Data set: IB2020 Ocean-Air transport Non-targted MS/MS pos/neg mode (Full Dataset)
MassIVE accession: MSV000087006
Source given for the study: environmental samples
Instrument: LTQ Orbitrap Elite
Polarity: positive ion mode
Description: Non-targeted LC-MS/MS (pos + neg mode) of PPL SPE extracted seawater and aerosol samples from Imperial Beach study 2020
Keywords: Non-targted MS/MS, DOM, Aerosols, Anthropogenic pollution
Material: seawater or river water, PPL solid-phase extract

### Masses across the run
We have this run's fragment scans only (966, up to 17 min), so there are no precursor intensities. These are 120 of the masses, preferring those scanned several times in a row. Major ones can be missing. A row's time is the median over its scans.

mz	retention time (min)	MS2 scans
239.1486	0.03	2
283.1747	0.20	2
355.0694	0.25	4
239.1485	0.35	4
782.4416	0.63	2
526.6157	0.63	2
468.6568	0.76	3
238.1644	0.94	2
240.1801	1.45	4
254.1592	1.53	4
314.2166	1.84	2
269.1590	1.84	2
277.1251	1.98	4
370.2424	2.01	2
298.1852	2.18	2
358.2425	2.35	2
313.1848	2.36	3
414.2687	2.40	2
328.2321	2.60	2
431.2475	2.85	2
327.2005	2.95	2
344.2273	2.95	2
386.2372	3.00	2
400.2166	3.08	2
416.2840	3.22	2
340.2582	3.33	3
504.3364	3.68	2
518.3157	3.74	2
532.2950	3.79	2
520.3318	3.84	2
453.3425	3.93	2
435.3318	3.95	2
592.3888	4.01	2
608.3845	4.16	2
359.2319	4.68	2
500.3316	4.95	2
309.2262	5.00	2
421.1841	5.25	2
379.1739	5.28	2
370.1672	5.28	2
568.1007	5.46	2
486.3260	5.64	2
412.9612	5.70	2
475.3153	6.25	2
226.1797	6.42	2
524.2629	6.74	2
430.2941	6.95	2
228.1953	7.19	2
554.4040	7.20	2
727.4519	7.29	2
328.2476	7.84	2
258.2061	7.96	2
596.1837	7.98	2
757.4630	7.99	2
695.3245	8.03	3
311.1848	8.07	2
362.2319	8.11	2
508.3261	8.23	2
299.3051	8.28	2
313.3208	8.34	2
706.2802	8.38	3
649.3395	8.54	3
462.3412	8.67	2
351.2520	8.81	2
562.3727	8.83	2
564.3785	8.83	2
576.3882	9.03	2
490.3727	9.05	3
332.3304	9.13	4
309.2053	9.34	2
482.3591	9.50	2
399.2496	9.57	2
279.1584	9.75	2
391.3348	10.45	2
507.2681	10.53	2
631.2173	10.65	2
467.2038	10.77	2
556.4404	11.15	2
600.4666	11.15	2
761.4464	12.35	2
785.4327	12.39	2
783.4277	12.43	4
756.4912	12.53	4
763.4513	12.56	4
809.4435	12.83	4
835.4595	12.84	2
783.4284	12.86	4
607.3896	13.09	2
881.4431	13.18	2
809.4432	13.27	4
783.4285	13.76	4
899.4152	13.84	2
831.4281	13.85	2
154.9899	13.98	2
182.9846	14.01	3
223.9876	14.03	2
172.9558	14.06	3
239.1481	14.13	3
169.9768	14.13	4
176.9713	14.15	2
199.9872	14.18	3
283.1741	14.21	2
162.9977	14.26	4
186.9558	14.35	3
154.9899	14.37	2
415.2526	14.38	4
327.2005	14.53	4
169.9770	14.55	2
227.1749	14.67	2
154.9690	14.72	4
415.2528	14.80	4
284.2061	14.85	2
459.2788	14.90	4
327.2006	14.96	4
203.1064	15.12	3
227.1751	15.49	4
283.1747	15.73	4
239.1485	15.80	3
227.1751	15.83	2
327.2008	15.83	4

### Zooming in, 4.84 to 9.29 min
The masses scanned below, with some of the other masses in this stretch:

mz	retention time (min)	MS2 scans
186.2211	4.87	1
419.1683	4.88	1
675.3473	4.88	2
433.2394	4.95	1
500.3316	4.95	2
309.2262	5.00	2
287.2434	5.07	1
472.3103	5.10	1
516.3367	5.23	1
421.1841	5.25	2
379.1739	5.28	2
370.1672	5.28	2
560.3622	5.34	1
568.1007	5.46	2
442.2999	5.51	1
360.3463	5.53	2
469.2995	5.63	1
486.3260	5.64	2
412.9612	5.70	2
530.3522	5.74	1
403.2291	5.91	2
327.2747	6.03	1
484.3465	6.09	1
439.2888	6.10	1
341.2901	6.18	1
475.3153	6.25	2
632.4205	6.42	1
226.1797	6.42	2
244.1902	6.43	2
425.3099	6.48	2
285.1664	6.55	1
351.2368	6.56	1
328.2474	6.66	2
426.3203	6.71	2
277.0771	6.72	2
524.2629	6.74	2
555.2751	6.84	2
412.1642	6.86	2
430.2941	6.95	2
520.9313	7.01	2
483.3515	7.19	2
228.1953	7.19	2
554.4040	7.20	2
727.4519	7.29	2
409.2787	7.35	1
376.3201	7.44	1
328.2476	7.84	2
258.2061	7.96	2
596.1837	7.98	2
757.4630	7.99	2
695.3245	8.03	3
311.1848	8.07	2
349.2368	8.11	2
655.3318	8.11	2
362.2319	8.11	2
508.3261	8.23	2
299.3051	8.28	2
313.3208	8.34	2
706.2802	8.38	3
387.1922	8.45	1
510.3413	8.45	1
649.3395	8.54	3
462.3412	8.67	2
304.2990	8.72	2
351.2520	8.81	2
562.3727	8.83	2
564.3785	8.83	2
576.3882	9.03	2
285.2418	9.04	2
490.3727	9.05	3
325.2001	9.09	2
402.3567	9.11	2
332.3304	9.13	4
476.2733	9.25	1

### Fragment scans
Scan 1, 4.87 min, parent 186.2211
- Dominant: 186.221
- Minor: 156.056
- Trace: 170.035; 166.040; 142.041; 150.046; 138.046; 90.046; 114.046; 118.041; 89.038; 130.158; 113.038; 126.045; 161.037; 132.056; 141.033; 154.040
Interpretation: Ion formula C12H28N+; adduct and structure open. This scan alone may not settle the call.

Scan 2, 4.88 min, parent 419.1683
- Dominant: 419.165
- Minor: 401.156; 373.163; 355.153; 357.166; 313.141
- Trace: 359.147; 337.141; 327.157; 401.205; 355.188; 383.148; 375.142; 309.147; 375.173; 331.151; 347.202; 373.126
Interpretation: Tentative composition C22H27O8+.
Peak formulas, by exact mass: 309.147: C20H21O3+ | 313.141: C19H21O4+ | 327.157: C20H23O4+ (C2H4O4 lost) | 331.151: C19H23O5+ (C3H4O3 lost) | 337.141: C21H21O4+ | 355.153: C21H23O5+ (CH2O2 + H2O lost) | 359.147: C20H23O6+ (C2H4O2 lost) | 373.126: C20H21O7+ (C2H6O lost) | 375.142: C20H23O7+ (C2H4O lost) | 401.156: C22H25O7+ (H2O lost) | 419.165: C22H27O8+ (precursor)

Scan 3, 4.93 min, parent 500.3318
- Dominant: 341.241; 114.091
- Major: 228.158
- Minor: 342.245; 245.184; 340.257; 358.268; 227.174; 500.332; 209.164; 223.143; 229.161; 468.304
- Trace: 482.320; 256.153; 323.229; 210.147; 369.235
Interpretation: C25H46N3O7+; most likely C25H45N3O7 as [M+H]+. No structure assigned. Class: Fatty Acyls.
Structure candidates for C25H45N3O7 [M+H]+, most likely first: COC(=O)CCCCC(=O)NCCCCCC(=O)NCCCCCC(=O)NCCCCCC(=O)O (in silico) (0.13) | something else (0.87)
Peak formulas, by exact mass: 114.091: C6H12NO+ | 209.164: C12H21N2O+ | 223.143: C12H19N2O2+ | 227.174: C12H23N2O2+ | 228.158: C12H22NO3+ | 245.184: C12H25N2O3+ | 340.257: C18H34N3O3+ | 341.241: C18H33N2O4+ | 358.268: C18H36N3O4+ | 468.304: C24H42N3O6+ (CH4O lost) | 482.320: C25H44N3O6+ (H2O lost) | 500.332: C25H46N3O7+ (precursor)

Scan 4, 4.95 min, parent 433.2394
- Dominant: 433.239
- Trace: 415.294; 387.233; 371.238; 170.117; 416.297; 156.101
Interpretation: Tentative composition C19H38NaO9+. This ion alone may not settle the call.

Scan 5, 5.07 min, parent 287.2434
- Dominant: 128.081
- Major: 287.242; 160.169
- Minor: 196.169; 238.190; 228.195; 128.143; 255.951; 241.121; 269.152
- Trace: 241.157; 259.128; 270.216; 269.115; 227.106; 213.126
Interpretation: C14H31N4O2+; most likely C14H30N4O2 as [M+H]+. No structure assigned.
Peak formulas, by exact mass: 128.081: C5H10N3O+ | 128.143: C8H18N+ | 160.169: C9H22NO+ | 196.169: C12H22NO+ (C2H9N3O lost) | 228.195: C13H26NO2+ (CH5N3 lost) | 238.190: C13H24N3O+ | 287.242: C14H31N4O2+ (precursor)

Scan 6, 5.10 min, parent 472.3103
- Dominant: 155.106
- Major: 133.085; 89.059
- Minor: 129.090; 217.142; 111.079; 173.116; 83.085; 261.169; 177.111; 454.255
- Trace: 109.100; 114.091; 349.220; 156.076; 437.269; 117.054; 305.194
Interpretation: C21H46NO10+; most likely C21H42O10 as [M+NH4]+. No structure assigned.
Peak formulas, by exact mass: 83.085: C6H11+ | 89.059: C4H9O2+ | 109.100: C8H13+ | 111.079: C7H11O+ | 129.090: C7H13O2+ | 133.085: C6H13O3+ | 155.106: C9H15O2+ | 173.116: C9H17O3+ | 177.111: C8H17O4+ | 217.142: C11H21O4+

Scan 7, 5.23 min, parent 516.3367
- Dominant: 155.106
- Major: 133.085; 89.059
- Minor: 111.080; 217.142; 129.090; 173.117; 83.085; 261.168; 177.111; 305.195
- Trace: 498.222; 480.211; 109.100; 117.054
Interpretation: C23H50NO11+; most likely C23H46O11 as [M+NH4]+. No structure assigned.
Peak formulas, by exact mass: 83.085: C6H11+ | 89.059: C4H9O2+ | 109.100: C8H13+ | 111.080: C7H11O+ | 129.090: C7H13O2+ | 133.085: C6H13O3+ | 155.106: C9H15O2+ | 173.117: C9H17O3+ | 177.111: C8H17O4+ | 217.142: C11H21O4+ | 261.168: C13H25O5+

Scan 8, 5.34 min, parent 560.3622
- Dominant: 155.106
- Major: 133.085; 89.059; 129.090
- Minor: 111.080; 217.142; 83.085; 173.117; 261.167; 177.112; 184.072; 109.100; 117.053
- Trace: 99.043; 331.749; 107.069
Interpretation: C25H54NO12+; most likely C25H50O12 as [M+NH4]+. No structure assigned.
Peak formulas, by exact mass: 83.085: C6H11+ | 89.059: C4H9O2+ | 99.043: C5H7O2+ | 109.100: C8H13+ | 111.080: C7H11O+ | 117.053: C5H9O3+ | 129.090: C7H13O2+ | 133.085: C6H13O3+ | 155.106: C9H15O2+ | 173.117: C9H17O3+ | 177.112: C8H17O4+ | 217.142: C11H21O4+ | 261.167: C13H25O5+

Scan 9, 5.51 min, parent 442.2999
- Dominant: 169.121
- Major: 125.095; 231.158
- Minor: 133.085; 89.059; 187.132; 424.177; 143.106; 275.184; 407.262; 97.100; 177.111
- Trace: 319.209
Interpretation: C20H44NO9+; most likely C20H40O9 as [M+NH4]+. No structure assigned.
Peak formulas, by exact mass: 89.059: C4H9O2+ | 97.100: C7H13+ | 125.095: C8H13O+ | 133.085: C6H13O3+ | 143.106: C8H15O2+ | 169.121: C10H17O2+ | 177.111: C8H17O4+ | 187.132: C10H19O3+ | 231.158: C12H23O4+ | 407.262: C20H39O8+ (H2O + NH3 lost)

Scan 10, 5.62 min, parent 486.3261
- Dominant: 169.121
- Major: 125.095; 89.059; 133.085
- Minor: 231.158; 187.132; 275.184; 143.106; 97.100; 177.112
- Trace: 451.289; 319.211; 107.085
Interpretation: C22H48NO10+; most likely C22H44O10 as [M+NH4]+. No structure assigned.
Peak formulas, by exact mass: 89.059: C4H9O2+ | 97.100: C7H13+ | 125.095: C8H13O+ | 133.085: C6H13O3+ | 143.106: C8H15O2+ | 169.121: C10H17O2+ | 177.112: C8H17O4+ | 187.132: C10H19O3+ | 231.158: C12H23O4+ | 451.289: C22H43O9+ (H2O + NH3 lost)

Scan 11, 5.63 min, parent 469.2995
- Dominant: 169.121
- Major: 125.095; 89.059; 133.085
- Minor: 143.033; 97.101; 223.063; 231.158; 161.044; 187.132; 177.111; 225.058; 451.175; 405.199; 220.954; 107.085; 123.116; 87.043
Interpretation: Appears at about the same time as scan 10, and the two masses fit one molecule, C22H44O10, as [M+NH4]+ there and [M+H]+ here. That would make the ion C22H45O10+.
Peak formulas, by exact mass: 87.043: C4H7O2+ | 89.059: C4H9O2+ | 97.101: C7H13+ | 107.085: C8H11+ | 123.116: C9H15+ | 125.095: C8H13O+ | 133.085: C6H13O3+ | 143.033: C6H7O4+ | 161.044: C6H9O5+ | 169.121: C10H17O2+ | 177.111: C8H17O4+ | 187.132: C10H19O3+ | 225.058: C7H13O8+ | 231.158: C12H23O4+

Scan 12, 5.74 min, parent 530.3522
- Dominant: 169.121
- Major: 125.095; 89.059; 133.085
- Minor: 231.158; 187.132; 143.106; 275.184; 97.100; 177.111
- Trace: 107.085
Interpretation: C24H52NO11+; most likely C24H48O11 as [M+NH4]+. No structure assigned.
Peak formulas, by exact mass: 89.059: C4H9O2+ | 97.100: C7H13+ | 125.095: C8H13O+ | 133.085: C6H13O3+ | 143.106: C8H15O2+ | 169.121: C10H17O2+ | 177.111: C8H17O4+ | 187.132: C10H19O3+ | 231.158: C12H23O4+ | 275.184: C14H27O5+

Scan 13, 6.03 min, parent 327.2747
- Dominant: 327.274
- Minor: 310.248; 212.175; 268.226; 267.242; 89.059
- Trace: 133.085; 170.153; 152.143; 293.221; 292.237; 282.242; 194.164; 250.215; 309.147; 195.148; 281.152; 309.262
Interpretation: C17H35N4O2+; most likely C17H34N4O2 as [M+H]+. No structure assigned.
Peak formulas, by exact mass: 152.143: C10H18N+ | 170.153: C10H20NO+ | 194.164: C11H20N3+ | 195.148: C11H19N2O+ | 212.175: C11H22N3O+ | 250.215: C16H28NO+ (CH7N3O lost) | 267.242: C16H31N2O+ (CH4N2O lost) | 268.226: C16H30NO2+ (CH5N3 lost) | 292.237: C17H30N3O+ (H2O + NH3 lost) | 309.262: C17H33N4O+ (H2O lost) | 310.248: C17H32N3O2+ (NH3 lost) | 327.274: C17H35N4O2+ (precursor)

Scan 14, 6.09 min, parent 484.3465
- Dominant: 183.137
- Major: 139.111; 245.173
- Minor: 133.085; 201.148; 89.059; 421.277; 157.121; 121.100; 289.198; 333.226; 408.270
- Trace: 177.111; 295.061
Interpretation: C23H50NO9+; most likely C23H46O9 as [M+NH4]+. No structure assigned.
Peak formulas, by exact mass: 89.059: C4H9O2+ | 121.100: C9H13+ | 133.085: C6H13O3+ | 139.111: C9H15O+ | 157.121: C9H17O2+ | 177.111: C8H17O4+ | 183.137: C11H19O2+ | 201.148: C11H21O3+ | 245.173: C13H25O4+ | 421.277: C21H41O8+

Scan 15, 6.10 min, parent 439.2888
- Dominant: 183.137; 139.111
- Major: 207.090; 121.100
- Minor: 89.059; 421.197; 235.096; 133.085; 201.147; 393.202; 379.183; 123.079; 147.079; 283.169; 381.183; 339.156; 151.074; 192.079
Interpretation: Ion formula C21H43O9+; adduct and structure open. This ion alone may not settle the call.
Peak formulas, by exact mass: 89.059: C4H9O2+ | 121.100: C9H13+ | 123.079: C8H11O+ | 133.085: C6H13O3+ | 139.111: C9H15O+ | 147.079: C10H11O+ | 151.074: C9H11O2+ | 183.137: C11H19O2+ | 201.147: C11H21O3+

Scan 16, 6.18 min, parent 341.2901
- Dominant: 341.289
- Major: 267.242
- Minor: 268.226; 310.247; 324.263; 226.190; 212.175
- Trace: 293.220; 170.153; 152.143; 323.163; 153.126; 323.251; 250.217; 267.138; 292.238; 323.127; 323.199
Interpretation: C18H37N4O2+; most likely C18H36N4O2 as [M+H]+. No structure assigned.
Peak formulas, by exact mass: 152.143: C10H18N+ | 153.126: C10H17O+ | 170.153: C10H20NO+ | 212.175: C11H22N3O+ | 226.190: C12H24N3O+ | 267.242: C16H31N2O+ (C2H6N2O lost) | 268.226: C16H30NO2+ (C2H7N3 lost) | 310.247: C17H32N3O2+ (CH5N lost) | 324.263: C18H34N3O2+ (NH3 lost) | 341.289: C18H37N4O2+ (precursor)

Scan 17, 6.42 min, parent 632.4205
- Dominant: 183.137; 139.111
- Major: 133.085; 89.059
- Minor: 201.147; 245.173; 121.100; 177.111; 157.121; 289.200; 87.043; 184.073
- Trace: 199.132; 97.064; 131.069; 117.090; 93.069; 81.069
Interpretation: C29H62NO13+; most likely C29H58O13 as [M+NH4]+. No structure assigned.
Peak formulas, by exact mass: 87.043: C4H7O2+ | 89.059: C4H9O2+ | 121.100: C9H13+ | 133.085: C6H13O3+ | 139.111: C9H15O+ | 157.121: C9H17O2+ | 177.111: C8H17O4+ | 183.137: C11H19O2+ | 199.132: C11H19O3+ | 201.147: C11H21O3+ | 245.173: C13H25O4+

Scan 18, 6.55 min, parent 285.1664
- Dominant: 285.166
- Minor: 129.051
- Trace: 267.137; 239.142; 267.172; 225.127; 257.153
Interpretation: C13H26NaO5+; most likely C13H26O5 as [M+Na]+. No structure assigned.
Peak formulas, by exact mass: 129.051: C4H10NaO3+ | 285.166: C13H26NaO5+ (precursor)

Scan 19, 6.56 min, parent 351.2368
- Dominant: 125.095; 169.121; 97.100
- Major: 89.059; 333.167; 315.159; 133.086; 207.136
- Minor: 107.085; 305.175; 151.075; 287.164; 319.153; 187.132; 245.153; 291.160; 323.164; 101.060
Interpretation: C17H35O7+; most likely C17H34O7 as [M+H]+. No structure assigned. Class: Fatty Acyls.
Peak formulas, by exact mass: 89.059: C4H9O2+ | 97.100: C7H13+ | 101.060: C5H9O2+ | 107.085: C8H11+ | 125.095: C8H13O+ | 133.086: C6H13O3+ | 151.075: C9H11O2+ | 169.121: C10H17O2+ | 187.132: C10H19O3+

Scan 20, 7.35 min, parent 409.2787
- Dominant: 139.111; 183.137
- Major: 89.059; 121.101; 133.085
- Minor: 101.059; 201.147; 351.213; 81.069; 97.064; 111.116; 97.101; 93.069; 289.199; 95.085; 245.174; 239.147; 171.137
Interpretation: C20H41O8+; most likely C20H40O8 as [M+H]+. No structure assigned.
Peak formulas, by exact mass: 81.069: C6H9+ | 89.059: C4H9O2+ | 93.069: C7H9+ | 95.085: C7H11+ | 97.064: C6H9O+ | 97.101: C7H13+ | 101.059: C5H9O2+ | 111.116: C8H15+ | 121.101: C9H13+ | 133.085: C6H13O3+ | 139.111: C9H15O+ | 171.137: C10H19O2+ | 183.137: C11H19O2+ | 201.147: C11H21O3+ | 239.147: C10H23O6+ | 289.199: C15H29O5+

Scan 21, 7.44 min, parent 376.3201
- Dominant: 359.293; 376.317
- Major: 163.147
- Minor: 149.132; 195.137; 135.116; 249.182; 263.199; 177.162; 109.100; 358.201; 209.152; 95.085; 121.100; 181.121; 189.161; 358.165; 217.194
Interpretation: Ion formula C24H42NO2+; adduct and structure open. Class: Steroids and steroid derivatives.
Peak formulas, by exact mass: 95.085: C7H11+ | 109.100: C8H13+ | 121.100: C9H13+ | 135.116: C10H15+ | 149.132: C11H17+ | 163.147: C12H19+ | 177.162: C13H21+ | 181.121: C11H17O2+ | 195.137: C12H19O2+ | 209.152: C13H21O2+ | 217.194: C16H25+ | 249.182: C16H25O2+ | 263.199: C17H27O2+ | 359.293: C24H39O2+ (NH3 lost) | 376.317: C24H42NO2+ (precursor)

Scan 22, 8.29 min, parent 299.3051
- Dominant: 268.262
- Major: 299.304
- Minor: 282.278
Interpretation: C18H39N2O+; most likely C18H38N2O as [M+H]+. No structure assigned.
Structure candidates for C18H38N2O [M+H]+, most likely first: N-[3-(methylamino)propyl]tetradecanamide, CCCCCCCCCCCCCC(=O)NCCCNC (0.44) | something else (0.56)
Peak formulas, by exact mass: 268.262: C17H34NO+ (CH5N lost) | 282.278: C18H36NO+ (NH3 lost) | 299.304: C18H39N2O+ (precursor)

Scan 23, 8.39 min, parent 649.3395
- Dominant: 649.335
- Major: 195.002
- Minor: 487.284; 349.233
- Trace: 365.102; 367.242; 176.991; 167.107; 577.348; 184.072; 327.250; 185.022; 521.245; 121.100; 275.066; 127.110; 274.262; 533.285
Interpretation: C29H54NaO14+; most likely C29H54O14 as [M+Na]+. No structure assigned.

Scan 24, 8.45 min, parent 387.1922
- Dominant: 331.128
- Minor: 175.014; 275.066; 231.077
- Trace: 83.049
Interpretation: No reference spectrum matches. Ranked ion formulas (unconfirmed): C19H32O6P+, score 0.53; C24H28NaO3+, score 0.09. Assuming C19H32O6P+: peaks explained: 331.128 C15H24O6P+, 275.066 C11H16O6P+, 231.077 C10H16O4P+, 175.014 C6H8O4P+. Precursor loses C4H8 to 331.128.

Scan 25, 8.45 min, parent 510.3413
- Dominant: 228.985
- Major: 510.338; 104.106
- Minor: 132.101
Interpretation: Ion formula C28H48NO7+; adduct and structure open. This scan alone may not settle the call. Much of the strong signal is not assigned to this ion.

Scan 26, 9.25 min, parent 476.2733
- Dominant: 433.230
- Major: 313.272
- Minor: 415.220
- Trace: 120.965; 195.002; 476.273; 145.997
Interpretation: LPE 16:0, C21H44NO7P, [M+Na]+ (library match). Class: lysophosphatidylethanolamine.
Peak formulas, by exact mass: 145.997: C2H6NNaO3P+ | 195.002: C3H9NaO6P+ | 313.272: C19H37O3+ | 415.220: C19H37NaO6P+ (C2H7NO lost) | 433.230: C19H39NaO7P+ (C2H5N lost) | 476.273: C21H44NNaO7P+ (precursor)

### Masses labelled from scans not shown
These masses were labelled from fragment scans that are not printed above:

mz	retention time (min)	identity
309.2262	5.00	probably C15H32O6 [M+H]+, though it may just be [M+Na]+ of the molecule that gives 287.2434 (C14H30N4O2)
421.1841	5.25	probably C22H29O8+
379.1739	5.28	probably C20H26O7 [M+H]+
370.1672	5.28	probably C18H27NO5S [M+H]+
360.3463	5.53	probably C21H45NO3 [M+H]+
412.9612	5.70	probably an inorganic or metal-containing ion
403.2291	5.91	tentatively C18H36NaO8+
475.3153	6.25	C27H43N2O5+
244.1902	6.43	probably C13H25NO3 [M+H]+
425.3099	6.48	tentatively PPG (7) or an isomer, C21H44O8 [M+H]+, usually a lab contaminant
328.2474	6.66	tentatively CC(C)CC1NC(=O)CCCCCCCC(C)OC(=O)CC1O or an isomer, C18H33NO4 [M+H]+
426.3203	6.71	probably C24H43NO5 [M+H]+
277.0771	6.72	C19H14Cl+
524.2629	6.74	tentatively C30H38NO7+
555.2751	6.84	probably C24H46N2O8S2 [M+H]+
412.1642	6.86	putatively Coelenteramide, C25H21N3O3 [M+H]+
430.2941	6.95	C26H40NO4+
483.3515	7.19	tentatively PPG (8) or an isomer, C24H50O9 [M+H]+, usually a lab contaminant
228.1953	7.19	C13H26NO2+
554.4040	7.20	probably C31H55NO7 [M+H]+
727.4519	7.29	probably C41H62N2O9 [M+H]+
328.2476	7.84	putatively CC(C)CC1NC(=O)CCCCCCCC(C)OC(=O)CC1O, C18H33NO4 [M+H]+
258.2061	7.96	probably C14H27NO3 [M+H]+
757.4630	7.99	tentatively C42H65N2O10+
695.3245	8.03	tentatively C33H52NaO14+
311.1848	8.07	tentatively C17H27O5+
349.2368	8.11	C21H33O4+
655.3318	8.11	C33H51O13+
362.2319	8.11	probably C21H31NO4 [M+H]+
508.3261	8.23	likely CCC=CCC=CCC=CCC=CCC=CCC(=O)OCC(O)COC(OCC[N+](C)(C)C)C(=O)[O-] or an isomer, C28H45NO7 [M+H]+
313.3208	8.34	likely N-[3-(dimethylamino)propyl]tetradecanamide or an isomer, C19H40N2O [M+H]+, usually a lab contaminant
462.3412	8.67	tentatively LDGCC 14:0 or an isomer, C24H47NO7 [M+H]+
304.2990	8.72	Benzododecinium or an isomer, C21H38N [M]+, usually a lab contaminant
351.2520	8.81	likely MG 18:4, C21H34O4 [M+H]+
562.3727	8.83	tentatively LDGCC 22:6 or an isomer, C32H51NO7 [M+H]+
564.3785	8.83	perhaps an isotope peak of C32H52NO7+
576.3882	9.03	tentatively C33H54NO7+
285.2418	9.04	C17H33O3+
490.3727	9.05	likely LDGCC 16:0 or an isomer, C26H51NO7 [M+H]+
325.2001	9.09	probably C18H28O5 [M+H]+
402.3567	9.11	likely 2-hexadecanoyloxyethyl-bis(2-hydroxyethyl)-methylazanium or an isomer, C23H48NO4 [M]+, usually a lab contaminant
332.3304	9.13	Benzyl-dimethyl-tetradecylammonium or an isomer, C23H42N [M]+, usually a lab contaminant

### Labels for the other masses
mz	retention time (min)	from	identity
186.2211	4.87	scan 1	probably C12H28N+
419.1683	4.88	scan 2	tentatively C22H27O8+
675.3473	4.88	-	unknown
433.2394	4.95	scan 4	tentatively C19H38NaO9+
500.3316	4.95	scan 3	probably C25H45N3O7 [M+H]+
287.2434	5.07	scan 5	probably C14H30N4O2 [M+H]+
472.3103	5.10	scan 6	probably C21H42O10 [M+NH4]+
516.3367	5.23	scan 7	probably C23H46O11 [M+NH4]+
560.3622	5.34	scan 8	probably C25H50O12 [M+NH4]+
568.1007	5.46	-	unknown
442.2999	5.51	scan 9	probably C20H40O9 [M+NH4]+, in a PEG-type series, so probably a contaminant
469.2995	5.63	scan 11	probably C22H44O10 [M+H]+
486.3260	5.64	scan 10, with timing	probably [M+NH4]+ of the molecule that gives 469.2995 (C22H44O10)
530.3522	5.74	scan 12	probably C24H48O11 [M+NH4]+, in a PEG-type series, so probably a contaminant
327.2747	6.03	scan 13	probably C17H34N4O2 [M+H]+
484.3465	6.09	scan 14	probably C23H46O9 [M+NH4]+
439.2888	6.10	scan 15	probably C21H43O9+
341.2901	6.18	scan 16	probably C18H36N4O2 [M+H]+
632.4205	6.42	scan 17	probably C29H58O13 [M+NH4]+, in a PEG-type series, so probably a contaminant
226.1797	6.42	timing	probably [M+H-H2O]+ of the molecule that gives 244.1902 (C13H25NO3)
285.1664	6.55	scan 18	probably C13H26O5 [M+Na]+
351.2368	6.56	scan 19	probably C17H34O7 [M+H]+
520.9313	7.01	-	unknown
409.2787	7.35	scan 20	probably C20H40O8 [M+H]+
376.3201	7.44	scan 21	C24H42NO2+
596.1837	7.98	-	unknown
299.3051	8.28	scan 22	probably C18H38N2O [M+H]+
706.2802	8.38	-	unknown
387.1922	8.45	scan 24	unknown
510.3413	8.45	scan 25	probably C28H48NO7+ (the spectrum may be mixed)
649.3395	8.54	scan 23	probably C29H54O14 [M+Na]+
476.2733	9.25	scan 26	putatively LPE 16:0, C21H44NO7P [M+Na]+

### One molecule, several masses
- At 5.63 min, 2 masses probably come from one molecule, C22H44O10: 469.2995 [M+H]+ and 486.3260 [M+NH4]+.
- At 6.43 min, 2 masses probably come from one molecule, C13H25NO3: 244.1902 [M+H]+ and 226.1797 [M+H-H2O]+.